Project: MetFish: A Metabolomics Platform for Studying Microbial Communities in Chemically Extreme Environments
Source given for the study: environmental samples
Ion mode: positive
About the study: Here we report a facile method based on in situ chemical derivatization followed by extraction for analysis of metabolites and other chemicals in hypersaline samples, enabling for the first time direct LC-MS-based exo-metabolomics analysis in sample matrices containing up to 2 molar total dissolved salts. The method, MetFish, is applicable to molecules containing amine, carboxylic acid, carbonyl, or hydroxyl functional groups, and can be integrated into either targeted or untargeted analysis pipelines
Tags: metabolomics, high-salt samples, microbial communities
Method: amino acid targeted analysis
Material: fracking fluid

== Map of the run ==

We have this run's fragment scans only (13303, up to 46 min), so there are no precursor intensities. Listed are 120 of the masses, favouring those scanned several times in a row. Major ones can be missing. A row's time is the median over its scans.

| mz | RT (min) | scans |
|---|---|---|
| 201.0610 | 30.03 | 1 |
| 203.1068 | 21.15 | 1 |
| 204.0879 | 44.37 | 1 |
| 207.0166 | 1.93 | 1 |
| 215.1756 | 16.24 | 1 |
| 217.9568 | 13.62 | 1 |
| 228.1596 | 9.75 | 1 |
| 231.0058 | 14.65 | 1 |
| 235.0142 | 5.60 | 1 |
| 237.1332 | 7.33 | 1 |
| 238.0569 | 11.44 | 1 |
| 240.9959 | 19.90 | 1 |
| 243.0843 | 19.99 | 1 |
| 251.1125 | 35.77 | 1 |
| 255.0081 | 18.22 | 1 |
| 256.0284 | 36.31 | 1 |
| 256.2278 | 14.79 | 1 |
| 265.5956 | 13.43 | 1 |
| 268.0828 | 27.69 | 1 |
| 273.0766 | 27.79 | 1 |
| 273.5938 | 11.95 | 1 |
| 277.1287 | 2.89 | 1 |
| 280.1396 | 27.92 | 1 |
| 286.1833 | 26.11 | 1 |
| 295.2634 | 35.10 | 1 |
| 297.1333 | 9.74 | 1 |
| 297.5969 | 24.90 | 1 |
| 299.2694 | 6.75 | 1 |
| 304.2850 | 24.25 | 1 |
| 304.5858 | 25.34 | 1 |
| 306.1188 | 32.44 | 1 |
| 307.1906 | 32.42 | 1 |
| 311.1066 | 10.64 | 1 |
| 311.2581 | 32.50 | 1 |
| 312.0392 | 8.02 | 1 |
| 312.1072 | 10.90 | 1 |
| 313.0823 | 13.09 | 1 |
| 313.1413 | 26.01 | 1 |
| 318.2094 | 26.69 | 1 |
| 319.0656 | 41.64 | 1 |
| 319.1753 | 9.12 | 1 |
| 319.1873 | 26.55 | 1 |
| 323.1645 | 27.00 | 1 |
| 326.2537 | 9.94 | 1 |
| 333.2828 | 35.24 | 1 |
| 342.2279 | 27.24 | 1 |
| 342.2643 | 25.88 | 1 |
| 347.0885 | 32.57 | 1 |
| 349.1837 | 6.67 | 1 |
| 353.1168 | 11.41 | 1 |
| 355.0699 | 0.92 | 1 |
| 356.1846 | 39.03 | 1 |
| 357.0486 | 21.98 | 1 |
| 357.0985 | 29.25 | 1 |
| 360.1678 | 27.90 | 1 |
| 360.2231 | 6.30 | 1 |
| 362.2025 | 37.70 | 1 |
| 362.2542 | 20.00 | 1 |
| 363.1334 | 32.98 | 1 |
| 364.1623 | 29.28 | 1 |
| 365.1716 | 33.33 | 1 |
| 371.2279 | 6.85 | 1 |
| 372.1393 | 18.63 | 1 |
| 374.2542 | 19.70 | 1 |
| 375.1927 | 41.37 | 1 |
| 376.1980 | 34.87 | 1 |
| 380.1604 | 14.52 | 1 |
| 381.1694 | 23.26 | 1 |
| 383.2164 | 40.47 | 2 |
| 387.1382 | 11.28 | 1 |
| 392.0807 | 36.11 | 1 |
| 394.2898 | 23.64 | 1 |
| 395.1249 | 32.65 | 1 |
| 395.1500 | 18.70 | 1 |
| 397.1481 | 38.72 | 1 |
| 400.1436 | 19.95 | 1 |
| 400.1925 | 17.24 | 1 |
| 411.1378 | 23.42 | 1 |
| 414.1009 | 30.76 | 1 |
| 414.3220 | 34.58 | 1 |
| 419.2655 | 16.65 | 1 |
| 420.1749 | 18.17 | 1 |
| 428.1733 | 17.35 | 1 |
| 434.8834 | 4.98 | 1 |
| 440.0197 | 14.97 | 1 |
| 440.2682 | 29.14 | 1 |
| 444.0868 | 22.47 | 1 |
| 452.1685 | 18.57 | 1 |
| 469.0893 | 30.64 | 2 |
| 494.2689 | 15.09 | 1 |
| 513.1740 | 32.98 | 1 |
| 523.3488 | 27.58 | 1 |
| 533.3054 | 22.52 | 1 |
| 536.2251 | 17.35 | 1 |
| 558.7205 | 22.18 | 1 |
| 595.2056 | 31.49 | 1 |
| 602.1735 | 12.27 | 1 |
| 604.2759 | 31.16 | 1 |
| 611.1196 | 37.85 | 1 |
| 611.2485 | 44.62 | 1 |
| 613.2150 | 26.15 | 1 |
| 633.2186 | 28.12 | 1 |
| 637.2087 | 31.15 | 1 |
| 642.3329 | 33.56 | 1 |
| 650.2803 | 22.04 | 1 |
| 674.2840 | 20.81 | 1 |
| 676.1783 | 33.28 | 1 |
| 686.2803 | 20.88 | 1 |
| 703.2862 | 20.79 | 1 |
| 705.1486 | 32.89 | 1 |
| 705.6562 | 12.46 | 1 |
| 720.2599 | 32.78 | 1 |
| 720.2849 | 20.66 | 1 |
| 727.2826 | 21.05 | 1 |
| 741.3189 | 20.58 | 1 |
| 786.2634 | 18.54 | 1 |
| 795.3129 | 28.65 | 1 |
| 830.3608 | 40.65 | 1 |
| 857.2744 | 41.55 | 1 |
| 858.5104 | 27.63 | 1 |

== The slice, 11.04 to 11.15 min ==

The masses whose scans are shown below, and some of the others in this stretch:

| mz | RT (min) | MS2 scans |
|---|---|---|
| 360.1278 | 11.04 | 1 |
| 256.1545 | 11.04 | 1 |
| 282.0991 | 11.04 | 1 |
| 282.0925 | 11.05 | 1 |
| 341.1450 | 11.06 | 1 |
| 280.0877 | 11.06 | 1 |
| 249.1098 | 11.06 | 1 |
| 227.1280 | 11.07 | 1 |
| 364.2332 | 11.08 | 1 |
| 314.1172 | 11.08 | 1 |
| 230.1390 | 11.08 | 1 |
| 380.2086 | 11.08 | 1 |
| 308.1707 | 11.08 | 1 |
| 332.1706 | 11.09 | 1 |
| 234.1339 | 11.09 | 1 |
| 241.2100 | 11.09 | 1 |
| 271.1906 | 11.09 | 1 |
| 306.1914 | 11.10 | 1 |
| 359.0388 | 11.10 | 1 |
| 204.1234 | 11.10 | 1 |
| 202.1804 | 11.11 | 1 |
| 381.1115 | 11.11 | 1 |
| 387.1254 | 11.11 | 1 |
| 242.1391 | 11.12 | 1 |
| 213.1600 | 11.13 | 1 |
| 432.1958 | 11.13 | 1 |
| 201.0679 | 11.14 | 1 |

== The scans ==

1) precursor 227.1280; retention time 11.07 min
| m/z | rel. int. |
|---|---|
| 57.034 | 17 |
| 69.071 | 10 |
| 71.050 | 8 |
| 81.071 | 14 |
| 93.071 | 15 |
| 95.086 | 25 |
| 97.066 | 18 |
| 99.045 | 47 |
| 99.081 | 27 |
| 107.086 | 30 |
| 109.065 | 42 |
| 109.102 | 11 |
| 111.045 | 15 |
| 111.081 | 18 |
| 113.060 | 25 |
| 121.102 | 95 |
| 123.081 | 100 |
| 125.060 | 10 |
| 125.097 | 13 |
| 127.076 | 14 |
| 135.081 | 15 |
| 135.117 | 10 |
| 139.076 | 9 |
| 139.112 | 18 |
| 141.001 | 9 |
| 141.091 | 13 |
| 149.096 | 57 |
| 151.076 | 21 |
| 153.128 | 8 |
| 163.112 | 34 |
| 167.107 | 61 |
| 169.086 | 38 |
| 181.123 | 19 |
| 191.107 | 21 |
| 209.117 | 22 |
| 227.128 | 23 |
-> Likely formula C12H18O4 ([M+H]+, ion C12H19O4+). Confidence 0.83.
Peak assignments: m/z 227.128 precursor | m/z 209.117 C12H17O3+ (loss of H2O) | m/z 191.107 C12H15O2+ (loss of 2 H2O) | m/z 181.123 C11H17O2+ (loss of CH2O2) | m/z 169.086 C9H13O3+ (loss of C3H6O) | m/z 167.107 C10H15O2+ (loss of C2H4O2) | m/z 163.112 C11H15O+ (loss of CH2O2 + H2O) | m/z 153.128 C10H17O+ (loss of C2H2O3) | m/z 151.076 C9H11O2+ (loss of C3H8O2) | m/z 149.096 C10H13O+ (loss of C2H6O3) | m/z 141.091 C8H13O2+ (loss of C4H6O2) | m/z 139.112 C9H15O+ (loss of C3H4O3) | m/z 139.076 C8H11O2+ (loss of C4H8O2) | m/z 135.117 C10H15+ (loss of C2H4O4) | m/z 135.081 C9H11O+ (loss of C3H8O3) | m/z 127.076 C7H11O2+ (loss of C5H8O2) | m/z 125.097 C8H13O+ (loss of C4H6O3) | m/z 125.060 C7H9O2+ (loss of C5H10O2) | m/z 123.081 C8H11O+ (loss of C4H8O3) | m/z 121.102 C9H13+ (loss of C3H6O4) | m/z 113.060 C6H9O2+ (loss of C6H10O2) | m/z 111.081 C7H11O+ (loss of C5H8O3) | m/z 111.045 C6H7O2+ (loss of C6H12O2) | m/z 109.102 C8H13+ (loss of C4H6O4) | m/z 109.065 C7H9O+ (loss of C5H10O3) | m/z 107.086 C8H11+ (loss of C4H8O4) | m/z 99.081 C6H11O+ (loss of C6H8O3) | m/z 99.045 C5H7O2+ (loss of C7H12O2) | m/z 97.066 C6H9O+ (loss of C6H10O3) | m/z 95.086 C7H11+ (loss of C5H8O4) | m/z 93.071 C7H9+ (loss of C5H10O4) | m/z 81.071 C6H9+ (loss of C6H10O4) | m/z 71.050 C4H7O+ (loss of C8H12O3) | m/z 69.071 C5H9+ (loss of C7H10O4) | m/z 57.034 C3H5O+ (loss of C9H14O3)

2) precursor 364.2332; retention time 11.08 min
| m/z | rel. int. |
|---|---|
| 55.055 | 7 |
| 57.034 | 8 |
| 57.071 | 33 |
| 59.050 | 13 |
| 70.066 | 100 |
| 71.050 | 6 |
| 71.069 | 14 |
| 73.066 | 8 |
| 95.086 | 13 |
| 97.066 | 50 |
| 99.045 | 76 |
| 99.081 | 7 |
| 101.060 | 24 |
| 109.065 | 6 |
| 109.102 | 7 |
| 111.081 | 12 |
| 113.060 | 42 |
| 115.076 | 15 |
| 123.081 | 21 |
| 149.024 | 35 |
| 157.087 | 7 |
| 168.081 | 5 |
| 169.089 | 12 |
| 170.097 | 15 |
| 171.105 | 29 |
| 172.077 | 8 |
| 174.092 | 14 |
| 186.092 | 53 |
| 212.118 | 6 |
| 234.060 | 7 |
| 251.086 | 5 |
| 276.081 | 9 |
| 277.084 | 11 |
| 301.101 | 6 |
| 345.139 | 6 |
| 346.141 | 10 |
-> Ion formula probably C17H34NO7+. Confidence 0.56.
Peak assignments: m/z 186.092 C12H12NO+ | m/z 172.077 C11H10NO+ | m/z 169.089 C12H11N+• | m/z 168.081 C12H10N+ | m/z 157.087 C8H13O3+ | m/z 149.024 C8H5O3+ | m/z 123.081 C8H11O+ | m/z 115.076 C6H11O2+ | m/z 113.060 C6H9O2+ | m/z 111.081 C7H11O+ | m/z 109.102 C8H13+ | m/z 109.065 C7H9O+ | m/z 101.060 C5H9O2+ | m/z 99.081 C6H11O+ | m/z 99.045 C5H7O2+ | m/z 97.066 C6H9O+ | m/z 95.086 C7H11+ | m/z 73.066 C4H9O+ | m/z 71.050 C4H7O+ | m/z 70.066 C4H8N+ | m/z 59.050 C3H7O+ | m/z 57.071 C4H9+ | m/z 57.034 C3H5O+ | m/z 55.055 C4H7+

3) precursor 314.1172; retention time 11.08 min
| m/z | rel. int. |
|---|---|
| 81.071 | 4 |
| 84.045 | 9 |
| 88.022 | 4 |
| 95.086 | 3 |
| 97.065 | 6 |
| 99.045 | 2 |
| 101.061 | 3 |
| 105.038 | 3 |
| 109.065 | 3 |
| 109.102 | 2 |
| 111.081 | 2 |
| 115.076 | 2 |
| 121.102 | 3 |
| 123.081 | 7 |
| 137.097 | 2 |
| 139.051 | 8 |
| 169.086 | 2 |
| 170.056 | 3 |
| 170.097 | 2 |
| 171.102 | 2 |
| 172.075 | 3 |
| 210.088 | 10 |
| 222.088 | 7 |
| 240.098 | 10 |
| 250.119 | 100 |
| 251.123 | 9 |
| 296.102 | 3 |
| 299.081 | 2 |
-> Ion formula probably C13H20N3O4S+. Confidence 0.50.
Peak assignments: m/z 250.119 C12H16N3O3+ (loss of CH4OS) | m/z 240.098 C10H14N3O4+ (loss of C3H6S) | m/z 222.088 C10H12N3O3+ (loss of C3H8OS) | m/z 210.088 C9H12N3O3+ (loss of C4H8OS) | m/z 139.051 C6H7N2O2+ (loss of C7H13NO2S) | m/z 123.081 C8H11O+ (loss of C5H9N3O3S) | m/z 97.065 C6H9O+ | m/z 88.022 C3H6NS+ | m/z 84.045 C4H6NO+

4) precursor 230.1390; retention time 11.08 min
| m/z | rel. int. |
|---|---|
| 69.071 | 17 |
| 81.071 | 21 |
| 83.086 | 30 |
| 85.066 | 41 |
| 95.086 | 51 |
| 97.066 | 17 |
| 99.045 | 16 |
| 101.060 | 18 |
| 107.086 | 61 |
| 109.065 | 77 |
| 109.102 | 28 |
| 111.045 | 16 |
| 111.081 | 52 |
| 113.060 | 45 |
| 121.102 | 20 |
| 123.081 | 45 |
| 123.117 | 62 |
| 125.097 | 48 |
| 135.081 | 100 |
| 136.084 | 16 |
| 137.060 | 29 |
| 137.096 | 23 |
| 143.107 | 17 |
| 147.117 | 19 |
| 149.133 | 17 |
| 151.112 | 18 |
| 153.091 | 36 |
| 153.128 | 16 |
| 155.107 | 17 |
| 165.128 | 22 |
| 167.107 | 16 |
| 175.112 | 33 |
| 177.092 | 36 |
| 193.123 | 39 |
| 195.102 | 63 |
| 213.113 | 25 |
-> Likely formula C11H16O4 ([M+NH4]+, ion C11H20NO4+). Confidence 0.98.
Peak assignments: m/z 213.113 C11H17O4+ (loss of NH3) | m/z 195.102 C11H15O3+ (loss of H2O + NH3) | m/z 177.092 C11H13O2+ (loss of 2 H2O + NH3) | m/z 167.107 C10H15O2+ (loss of CH5NO2) | m/z 155.107 C9H15O2+ (loss of C2H5NO2) | m/z 153.128 C10H17O+ (loss of CH3NO3) | m/z 153.091 C9H13O2+ (loss of C2H7NO2) | m/z 151.112 C10H15O+ (loss of CH5NO3) | m/z 143.107 C8H15O2+ (loss of C3H5NO2) | m/z 137.096 C9H13O+ (loss of C2H7NO3) | m/z 137.060 C8H9O2+ | m/z 135.081 C9H11O+ | m/z 125.097 C8H13O+ (loss of C3H7NO3) | m/z 123.117 C9H15+ (loss of C2H5NO4) | m/z 123.081 C8H11O+ (loss of C3H9NO3) | m/z 121.102 C9H13+ (loss of C2H7NO4) | m/z 113.060 C6H9O2+ (loss of C5H11NO2) | m/z 111.081 C7H11O+ (loss of C4H9NO3) | m/z 111.045 C6H7O2+ (loss of C5H13NO2) | m/z 109.102 C8H13+ (loss of C3H7NO4) | m/z 109.065 C7H9O+ (loss of C4H11NO3) | m/z 107.086 C8H11+ (loss of C3H9NO4) | m/z 101.060 C5H9O2+ (loss of C6H11NO2) | m/z 99.045 C5H7O2+ (loss of C6H13NO2) | m/z 97.066 C6H9O+ (loss of C5H11NO3) | m/z 95.086 C7H11+ (loss of C4H9NO4) | m/z 85.066 C5H9O+ (loss of C6H11NO3) | m/z 83.086 C6H11+ (loss of C5H9NO4) | m/z 81.071 C6H9+ (loss of C5H11NO4) | m/z 69.071 C5H9+ (loss of C6H11NO4)

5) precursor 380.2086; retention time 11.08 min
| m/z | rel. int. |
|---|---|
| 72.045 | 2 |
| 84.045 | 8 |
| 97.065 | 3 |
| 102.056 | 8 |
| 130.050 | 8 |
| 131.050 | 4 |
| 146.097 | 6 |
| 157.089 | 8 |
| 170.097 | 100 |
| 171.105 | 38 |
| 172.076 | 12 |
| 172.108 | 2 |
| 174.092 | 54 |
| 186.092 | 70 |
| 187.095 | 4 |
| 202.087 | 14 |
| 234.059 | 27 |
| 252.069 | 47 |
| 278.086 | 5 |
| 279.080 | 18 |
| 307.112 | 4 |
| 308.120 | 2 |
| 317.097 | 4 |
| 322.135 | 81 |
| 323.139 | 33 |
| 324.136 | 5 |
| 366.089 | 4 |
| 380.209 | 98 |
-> Fragments with one fitting formula: 146.097 C10H12N+, 130.050 C5H8NO3+, 102.056 C4H8NO2+, 84.045 C4H6NO+. Formula: undetermined. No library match.

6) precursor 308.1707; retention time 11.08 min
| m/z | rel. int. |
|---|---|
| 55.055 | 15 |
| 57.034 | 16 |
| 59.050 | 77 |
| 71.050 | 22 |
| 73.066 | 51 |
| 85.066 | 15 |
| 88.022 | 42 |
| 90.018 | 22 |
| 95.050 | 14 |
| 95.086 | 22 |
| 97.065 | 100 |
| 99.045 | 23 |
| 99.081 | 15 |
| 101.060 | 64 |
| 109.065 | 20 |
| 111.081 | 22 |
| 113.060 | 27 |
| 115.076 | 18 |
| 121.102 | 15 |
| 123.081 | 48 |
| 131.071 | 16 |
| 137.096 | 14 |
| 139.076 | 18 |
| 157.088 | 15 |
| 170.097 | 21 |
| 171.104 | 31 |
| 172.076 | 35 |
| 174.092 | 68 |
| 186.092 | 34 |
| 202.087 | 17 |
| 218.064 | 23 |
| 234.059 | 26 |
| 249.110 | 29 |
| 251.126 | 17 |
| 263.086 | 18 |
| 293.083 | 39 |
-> Ion formula probably C13H26NO7+. Confidence 0.54.
Peak assignments: m/z 139.076 C8H11O2+ | m/z 137.096 C9H13O+ | m/z 131.071 C6H11O3+ (loss of C7H15NO4) | m/z 123.081 C8H11O+ | m/z 121.102 C9H13+ | m/z 115.076 C6H11O2+ (loss of C7H15NO5) | m/z 113.060 C6H9O2+ (loss of C7H17NO5) | m/z 111.081 C7H11O+ (loss of C6H15NO6) | m/z 109.065 C7H9O+ | m/z 101.060 C5H9O2+ | m/z 99.081 C6H11O+ | m/z 99.045 C5H7O2+ | m/z 97.065 C6H9O+ | m/z 95.086 C7H11+ | m/z 95.050 C6H7O+ | m/z 90.018 C2H4NO3+ | m/z 85.066 C5H9O+ | m/z 73.066 C4H9O+ | m/z 71.050 C4H7O+ | m/z 59.050 C3H7O+ | m/z 57.034 C3H5O+ | m/z 55.055 C4H7+

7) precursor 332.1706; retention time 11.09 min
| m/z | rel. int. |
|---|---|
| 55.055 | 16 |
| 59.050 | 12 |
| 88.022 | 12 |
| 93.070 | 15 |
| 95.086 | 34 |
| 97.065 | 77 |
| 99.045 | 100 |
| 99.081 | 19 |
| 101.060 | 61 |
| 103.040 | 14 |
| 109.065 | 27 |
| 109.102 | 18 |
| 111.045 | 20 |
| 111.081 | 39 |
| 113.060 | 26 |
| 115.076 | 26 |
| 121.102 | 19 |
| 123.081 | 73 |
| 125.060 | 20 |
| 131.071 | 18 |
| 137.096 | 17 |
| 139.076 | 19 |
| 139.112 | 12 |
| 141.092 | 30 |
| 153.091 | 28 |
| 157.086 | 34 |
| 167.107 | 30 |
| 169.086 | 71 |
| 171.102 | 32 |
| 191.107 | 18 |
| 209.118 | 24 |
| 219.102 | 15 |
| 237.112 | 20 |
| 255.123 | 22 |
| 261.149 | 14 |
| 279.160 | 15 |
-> Likely formula C15H22O7 ([M+NH4]+, ion C15H26NO7+). Confidence 0.85.
Peak assignments: m/z 255.123 C13H19O5+ (loss of C2H7NO2) | m/z 219.102 C13H15O3+ | m/z 209.118 C12H17O3+ (loss of C3H9NO4) | m/z 191.107 C12H15O2+ | m/z 169.086 C9H13O3+ (loss of C6H13NO4) | m/z 167.107 C10H15O2+ (loss of C5H11NO5) | m/z 157.086 C8H13O3+ (loss of C7H13NO4) | m/z 153.091 C9H13O2+ (loss of C6H13NO5) | m/z 141.092 C8H13O2+ (loss of C7H13NO5) | m/z 139.112 C9H15O+ (loss of C6H11NO6) | m/z 139.076 C8H11O2+ (loss of C7H15NO5) | m/z 137.096 C9H13O+ (loss of C6H13NO6) | m/z 131.071 C6H11O3+ | m/z 125.060 C7H9O2+ | m/z 123.081 C8H11O+ | m/z 121.102 C9H13+ | m/z 115.076 C6H11O2+ | m/z 113.060 C6H9O2+ | m/z 111.081 C7H11O+ | m/z 111.045 C6H7O2+ | m/z 109.102 C8H13+ | m/z 109.065 C7H9O+ | m/z 103.040 C4H7O3+ | m/z 101.060 C5H9O2+ | m/z 99.081 C6H11O+ | m/z 99.045 C5H7O2+ | m/z 97.065 C6H9O+ | m/z 95.086 C7H11+ | m/z 93.070 C7H9+ | m/z 59.050 C3H7O+ | m/z 55.055 C4H7+

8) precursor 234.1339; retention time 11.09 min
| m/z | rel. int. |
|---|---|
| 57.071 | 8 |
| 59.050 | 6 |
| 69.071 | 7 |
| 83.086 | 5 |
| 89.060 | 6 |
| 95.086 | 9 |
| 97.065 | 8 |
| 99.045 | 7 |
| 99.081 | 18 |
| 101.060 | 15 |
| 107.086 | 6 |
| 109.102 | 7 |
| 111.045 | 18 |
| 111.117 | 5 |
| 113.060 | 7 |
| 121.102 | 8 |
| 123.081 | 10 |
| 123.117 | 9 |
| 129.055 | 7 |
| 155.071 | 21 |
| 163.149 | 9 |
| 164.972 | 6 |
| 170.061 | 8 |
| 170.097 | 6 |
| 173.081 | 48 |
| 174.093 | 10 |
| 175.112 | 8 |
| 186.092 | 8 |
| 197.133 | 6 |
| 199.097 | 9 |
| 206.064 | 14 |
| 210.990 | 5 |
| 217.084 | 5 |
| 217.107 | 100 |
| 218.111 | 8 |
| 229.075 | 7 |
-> Likely formula C10H16O5 ([M+NH4]+, ion C10H20NO5+). Confidence 0.98.
Peak assignments: m/z 217.107 C10H17O5+ (loss of NH3) | m/z 199.097 C10H15O4+ (loss of H2O + NH3) | m/z 173.081 C8H13O4+ (loss of C2H7NO) | m/z 155.071 C8H11O3+ | m/z 129.055 C6H9O3+ (loss of C4H11NO2) | m/z 123.117 C9H15+ (loss of CH5NO5) | m/z 123.081 C8H11O+ | m/z 121.102 C9H13+ | m/z 113.060 C6H9O2+ (loss of C4H11NO3) | m/z 111.117 C8H15+ (loss of C2H5NO5) | m/z 111.045 C6H7O2+ | m/z 109.102 C8H13+ (loss of C2H7NO5) | m/z 107.086 C8H11+ | m/z 101.060 C5H9O2+ (loss of C5H11NO3) | m/z 99.081 C6H11O+ (loss of C4H9NO4) | m/z 99.045 C5H7O2+ (loss of C5H13NO3) | m/z 97.065 C6H9O+ (loss of C4H11NO4) | m/z 95.086 C7H11+ (loss of C3H9NO5) | m/z 89.060 C4H9O2+ (loss of C6H11NO3) | m/z 83.086 C6H11+ (loss of C4H9NO5) | m/z 69.071 C5H9+ (loss of C5H11NO5) | m/z 59.050 C3H7O+ (loss of C7H13NO4) | m/z 57.071 C4H9+ (loss of C6H11NO5)
Structure candidates for C10H16O5 [M+NH4]+, most likely first: Lactone G (AA-DEG), O=C1CCCCC(=O)OCCOCCO1 (24%) | CC1OC2OC(C)C3OC(C)OC3C2O1 (9%) | CC1OC2OC3C(C)OC(C)OC3C2O1 (6%) | CC1OCC(C2CC3OC(C)OC3O2)O1 (3%) | something else (58%)

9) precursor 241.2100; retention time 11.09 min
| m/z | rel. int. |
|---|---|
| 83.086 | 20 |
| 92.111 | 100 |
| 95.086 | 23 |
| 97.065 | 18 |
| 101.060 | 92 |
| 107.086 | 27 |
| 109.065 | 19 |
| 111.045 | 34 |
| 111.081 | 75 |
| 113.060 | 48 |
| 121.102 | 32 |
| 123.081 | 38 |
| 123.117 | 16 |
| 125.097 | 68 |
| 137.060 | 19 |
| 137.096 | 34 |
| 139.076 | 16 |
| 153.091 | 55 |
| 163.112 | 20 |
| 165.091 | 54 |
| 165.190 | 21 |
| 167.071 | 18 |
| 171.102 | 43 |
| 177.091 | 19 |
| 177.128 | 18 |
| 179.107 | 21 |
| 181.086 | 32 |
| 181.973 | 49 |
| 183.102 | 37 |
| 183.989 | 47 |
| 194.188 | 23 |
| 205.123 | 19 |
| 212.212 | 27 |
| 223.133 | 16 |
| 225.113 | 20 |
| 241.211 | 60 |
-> Formula: undetermined. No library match.

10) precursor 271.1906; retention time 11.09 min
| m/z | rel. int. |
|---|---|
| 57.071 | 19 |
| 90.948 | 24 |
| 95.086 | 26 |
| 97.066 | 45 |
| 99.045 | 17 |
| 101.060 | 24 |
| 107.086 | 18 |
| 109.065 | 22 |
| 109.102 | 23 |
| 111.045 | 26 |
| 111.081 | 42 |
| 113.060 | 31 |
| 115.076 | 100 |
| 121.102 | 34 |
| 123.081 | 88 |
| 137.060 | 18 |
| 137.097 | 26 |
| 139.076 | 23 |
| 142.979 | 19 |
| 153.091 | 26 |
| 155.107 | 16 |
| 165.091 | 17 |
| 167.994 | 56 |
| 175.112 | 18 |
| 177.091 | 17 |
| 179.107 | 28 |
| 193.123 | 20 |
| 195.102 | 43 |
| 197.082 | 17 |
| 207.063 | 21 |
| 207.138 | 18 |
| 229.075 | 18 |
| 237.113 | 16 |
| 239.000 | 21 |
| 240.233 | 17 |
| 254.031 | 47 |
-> Likely formula C15H26O4 ([M+H]+, ion C15H27O4+). Confidence 0.90.
Peak assignments: m/z 207.138 C13H19O2+ | m/z 193.123 C12H17O2+ | m/z 175.112 C12H15O+ | m/z 155.107 C9H15O2+ (loss of C6H12O2) | m/z 153.091 C9H13O2+ (loss of C6H14O2) | m/z 139.076 C8H11O2+ (loss of C7H16O2) | m/z 137.097 C9H13O+ (loss of C6H14O3) | m/z 137.060 C8H9O2+ | m/z 123.081 C8H11O+ (loss of C7H16O3) | m/z 121.102 C9H13+ (loss of C6H14O4) | m/z 115.076 C6H11O2+ (loss of C9H16O2) | m/z 113.060 C6H9O2+ (loss of C9H18O2) | m/z 111.081 C7H11O+ (loss of C8H16O3) | m/z 111.045 C6H7O2+ (loss of C9H20O2) | m/z 109.102 C8H13+ (loss of C7H14O4) | m/z 109.065 C7H9O+ (loss of C8H18O3) | m/z 107.086 C8H11+ (loss of C7H16O4) | m/z 101.060 C5H9O2+ (loss of C10H18O2) | m/z 99.045 C5H7O2+ (loss of C10H20O2) | m/z 97.066 C6H9O+ (loss of C9H18O3) | m/z 95.086 C7H11+ (loss of C8H16O4) | m/z 57.071 C4H9+

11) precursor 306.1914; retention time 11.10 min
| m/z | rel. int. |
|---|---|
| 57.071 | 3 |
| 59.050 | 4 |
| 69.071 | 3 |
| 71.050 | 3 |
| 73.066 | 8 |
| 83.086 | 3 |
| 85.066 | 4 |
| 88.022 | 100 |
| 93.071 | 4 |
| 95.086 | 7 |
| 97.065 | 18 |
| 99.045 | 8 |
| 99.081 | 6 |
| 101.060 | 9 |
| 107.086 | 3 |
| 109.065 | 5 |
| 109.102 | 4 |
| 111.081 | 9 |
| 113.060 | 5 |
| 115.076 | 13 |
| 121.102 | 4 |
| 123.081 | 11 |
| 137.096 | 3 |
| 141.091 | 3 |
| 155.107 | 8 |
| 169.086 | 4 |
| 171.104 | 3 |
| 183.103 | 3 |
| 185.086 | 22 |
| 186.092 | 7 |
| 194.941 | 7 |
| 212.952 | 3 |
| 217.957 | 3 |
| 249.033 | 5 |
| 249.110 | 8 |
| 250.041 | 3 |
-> Ion formula probably C14H28NO6+. Much of the strong signal is not assigned to this ion.

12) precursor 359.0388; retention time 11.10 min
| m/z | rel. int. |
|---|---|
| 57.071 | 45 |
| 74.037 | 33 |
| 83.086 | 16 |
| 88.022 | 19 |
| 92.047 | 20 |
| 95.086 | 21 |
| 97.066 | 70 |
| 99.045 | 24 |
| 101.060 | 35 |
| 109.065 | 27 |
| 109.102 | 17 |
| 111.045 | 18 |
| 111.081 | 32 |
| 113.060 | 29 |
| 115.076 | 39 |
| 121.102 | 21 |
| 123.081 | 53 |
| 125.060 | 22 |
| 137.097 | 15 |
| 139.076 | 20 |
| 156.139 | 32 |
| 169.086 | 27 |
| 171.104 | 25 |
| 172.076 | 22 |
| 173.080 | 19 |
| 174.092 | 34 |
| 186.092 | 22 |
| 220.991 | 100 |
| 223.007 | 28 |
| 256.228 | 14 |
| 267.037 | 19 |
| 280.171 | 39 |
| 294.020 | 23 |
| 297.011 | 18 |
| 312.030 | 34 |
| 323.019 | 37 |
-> Losses from the precursor: 2 H2O to 323.019. Fragments with one fitting formula: 137.097 C9H13O+, 123.081 C8H11O+, 121.102 C9H13+, 115.076 C6H11O2+, 113.060 C6H9O2+, 111.081 C7H11O+, 111.045 C6H7O2+, 109.102 C8H13+, 109.065 C7H9O+, 101.060 C5H9O2+, 99.045 C5H7O2+, 97.066 C6H9O+, 95.086 C7H11+, 83.086 C6H11+, 57.071 C4H9+. Formula: undetermined. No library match.

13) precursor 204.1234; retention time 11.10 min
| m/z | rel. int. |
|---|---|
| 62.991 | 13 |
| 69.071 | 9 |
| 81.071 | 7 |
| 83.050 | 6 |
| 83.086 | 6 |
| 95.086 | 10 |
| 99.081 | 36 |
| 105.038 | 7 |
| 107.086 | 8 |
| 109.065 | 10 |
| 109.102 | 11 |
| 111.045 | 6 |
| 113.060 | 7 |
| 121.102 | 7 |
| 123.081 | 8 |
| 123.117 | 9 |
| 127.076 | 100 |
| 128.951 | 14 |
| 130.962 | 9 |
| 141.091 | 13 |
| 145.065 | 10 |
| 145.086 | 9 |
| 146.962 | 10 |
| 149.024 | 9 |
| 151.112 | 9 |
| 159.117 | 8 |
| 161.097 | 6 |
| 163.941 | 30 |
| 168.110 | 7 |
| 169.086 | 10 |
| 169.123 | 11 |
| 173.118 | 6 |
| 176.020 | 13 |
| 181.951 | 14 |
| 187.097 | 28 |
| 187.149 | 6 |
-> Composition C9H18NO4+; not identified further. Confidence 0.99.
Peak assignments: m/z 187.097 C9H15O4+ (loss of NH3) | m/z 169.086 C9H13O3+ (loss of H2O + NH3) | m/z 145.086 C7H13O3+ (loss of C2H5NO) | m/z 141.091 C8H13O2+ (loss of CH5NO2) | m/z 127.076 C7H11O2+ (loss of C2H7NO2) | m/z 123.081 C8H11O+ | m/z 113.060 C6H9O2+ (loss of C3H9NO2) | m/z 111.045 C6H7O2+ | m/z 109.102 C8H13+ (loss of CH5NO4) | m/z 109.065 C7H9O+ | m/z 107.086 C8H11+ | m/z 99.081 C6H11O+ (loss of C3H7NO3) | m/z 95.086 C7H11+ (loss of C2H7NO4) | m/z 83.086 C6H11+ (loss of C3H7NO4) | m/z 83.050 C5H7O+ (loss of C4H11NO3) | m/z 81.071 C6H9+ (loss of C3H9NO4) | m/z 69.071 C5H9+ (loss of C4H9NO4)

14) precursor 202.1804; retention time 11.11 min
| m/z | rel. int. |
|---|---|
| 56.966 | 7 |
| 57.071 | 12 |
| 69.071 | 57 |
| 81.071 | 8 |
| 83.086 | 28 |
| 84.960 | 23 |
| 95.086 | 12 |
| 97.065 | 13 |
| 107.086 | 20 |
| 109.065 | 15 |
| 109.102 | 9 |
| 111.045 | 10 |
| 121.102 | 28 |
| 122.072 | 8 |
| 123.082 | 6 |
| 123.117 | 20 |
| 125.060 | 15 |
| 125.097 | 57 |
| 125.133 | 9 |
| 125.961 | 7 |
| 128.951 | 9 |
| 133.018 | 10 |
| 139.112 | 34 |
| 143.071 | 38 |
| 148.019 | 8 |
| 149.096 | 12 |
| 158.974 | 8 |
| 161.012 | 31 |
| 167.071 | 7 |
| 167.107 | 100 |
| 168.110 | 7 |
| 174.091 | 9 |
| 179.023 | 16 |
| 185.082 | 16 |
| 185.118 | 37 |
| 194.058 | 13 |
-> Composition C11H24NO2+; not identified further.

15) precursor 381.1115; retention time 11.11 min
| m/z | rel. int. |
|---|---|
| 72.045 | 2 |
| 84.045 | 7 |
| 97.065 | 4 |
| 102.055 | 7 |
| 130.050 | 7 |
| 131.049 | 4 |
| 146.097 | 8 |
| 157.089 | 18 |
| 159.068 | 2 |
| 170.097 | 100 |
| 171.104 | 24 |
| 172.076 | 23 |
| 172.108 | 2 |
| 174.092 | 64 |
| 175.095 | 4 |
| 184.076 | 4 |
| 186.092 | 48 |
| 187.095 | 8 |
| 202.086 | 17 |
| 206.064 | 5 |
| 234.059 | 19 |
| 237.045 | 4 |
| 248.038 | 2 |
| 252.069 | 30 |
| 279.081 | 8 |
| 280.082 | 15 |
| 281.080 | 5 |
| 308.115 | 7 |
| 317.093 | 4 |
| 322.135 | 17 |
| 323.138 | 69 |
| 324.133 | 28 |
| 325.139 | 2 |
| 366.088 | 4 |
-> Tentatively CN(C)c1cccc2c(S(=O)(=O)NC(CCC(=O)O)C(=O)O)cccc12 (C17H20N2O6S, [M+H]+). Confidence 0.53. Class: Carboxylic acids and derivatives.
Peak assignments: m/z 324.133 C15H20N2O6+• | m/z 323.138 C16H21NO6+• | m/z 308.115 C15H18NO6+ (loss of C2H3NS) | m/z 280.082 C13H14NO6+ (loss of C4H7NS) | m/z 279.081 C13H15N2O3S+ (loss of C4H6O3) | m/z 237.045 C8H13O6S+ (loss of C9H8N2) | m/z 234.059 C12H12NO2S+ (loss of C5H9NO4) | m/z 206.064 C11H12NOS+ (loss of C6H9NO5) | m/z 202.086 C12H12NO2+ (loss of C5H9NO4S) | m/z 186.092 C12H12NO+ (loss of C5H9NO5S) | m/z 172.076 C11H10NO+ | m/z 157.089 C11H11N+• | m/z 146.097 C10H12N+ | m/z 131.049 C9H7O+ | m/z 130.050 C5H8NO3+ | m/z 102.055 C4H8NO2+ | m/z 84.045 C4H6NO+
Structure candidates for C17H20N2O6S [M+H]+, most likely first: CN(C)c1cccc2c(S(=O)(=O)NC(CCC(=O)O)C(=O)O)cccc12 (53%) | something else (47%)

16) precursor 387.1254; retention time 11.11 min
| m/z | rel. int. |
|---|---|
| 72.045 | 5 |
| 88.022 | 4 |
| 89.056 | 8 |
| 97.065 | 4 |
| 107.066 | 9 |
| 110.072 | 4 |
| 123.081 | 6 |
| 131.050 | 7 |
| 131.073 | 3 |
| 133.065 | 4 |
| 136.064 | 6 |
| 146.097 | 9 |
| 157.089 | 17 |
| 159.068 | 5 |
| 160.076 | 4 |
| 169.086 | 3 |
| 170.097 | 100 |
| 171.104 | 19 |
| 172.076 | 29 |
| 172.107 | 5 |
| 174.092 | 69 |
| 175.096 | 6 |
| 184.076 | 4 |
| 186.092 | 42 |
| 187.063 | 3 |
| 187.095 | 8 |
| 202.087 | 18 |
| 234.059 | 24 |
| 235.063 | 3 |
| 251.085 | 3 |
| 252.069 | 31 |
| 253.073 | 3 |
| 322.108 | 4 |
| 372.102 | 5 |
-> Fragments with one fitting formula: 146.097 C10H12N+, 123.081 C8H11O+. Formula: undetermined. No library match.

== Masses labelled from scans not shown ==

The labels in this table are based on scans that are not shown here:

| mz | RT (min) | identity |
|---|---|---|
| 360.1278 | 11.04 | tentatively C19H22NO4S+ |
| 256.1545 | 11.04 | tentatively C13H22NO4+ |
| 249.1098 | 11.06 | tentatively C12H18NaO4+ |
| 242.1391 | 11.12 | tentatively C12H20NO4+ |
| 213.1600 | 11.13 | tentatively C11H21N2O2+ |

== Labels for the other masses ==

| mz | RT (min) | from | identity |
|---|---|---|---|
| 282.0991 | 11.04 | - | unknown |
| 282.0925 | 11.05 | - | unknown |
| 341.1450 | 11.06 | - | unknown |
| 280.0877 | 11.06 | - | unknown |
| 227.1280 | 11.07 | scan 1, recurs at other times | probably C12H18O4 [M+H]+ (perhaps background, or a peak's tail) |
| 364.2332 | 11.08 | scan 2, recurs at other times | tentatively C17H34NO7+ (perhaps background, or a peak's tail) |
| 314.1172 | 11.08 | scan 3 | tentatively C13H20N3O4S+ |
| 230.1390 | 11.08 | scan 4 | probably C11H16O4 [M+NH4]+ |
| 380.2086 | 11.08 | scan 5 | unknown |
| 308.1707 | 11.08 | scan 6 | tentatively C13H26NO7+ |
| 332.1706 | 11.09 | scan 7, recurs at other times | probably C15H22O7 [M+NH4]+ (perhaps background, or a peak's tail) |
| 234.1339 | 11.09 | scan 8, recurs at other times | probably C10H16O5 [M+NH4]+ (perhaps background, or a peak's tail) |
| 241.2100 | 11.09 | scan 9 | unknown |
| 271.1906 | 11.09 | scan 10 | probably C15H26O4 [M+H]+ |
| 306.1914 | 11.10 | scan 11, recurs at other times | tentatively C14H28NO6+ (the spectrum may be mixed) (perhaps background, or a peak's tail) |
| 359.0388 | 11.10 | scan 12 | unknown |
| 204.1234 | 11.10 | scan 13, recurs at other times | C9H18NO4+ (perhaps background, or a peak's tail) |
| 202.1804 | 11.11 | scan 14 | probably C11H24NO2+ |
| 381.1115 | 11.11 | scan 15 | tentatively CN(C)c1cccc2c(S(=O)(=O)NC(CCC(=O)O)C(=O)O)cccc12, C17H20N2O6S [M+H]+ |
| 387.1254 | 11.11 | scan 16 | unknown |
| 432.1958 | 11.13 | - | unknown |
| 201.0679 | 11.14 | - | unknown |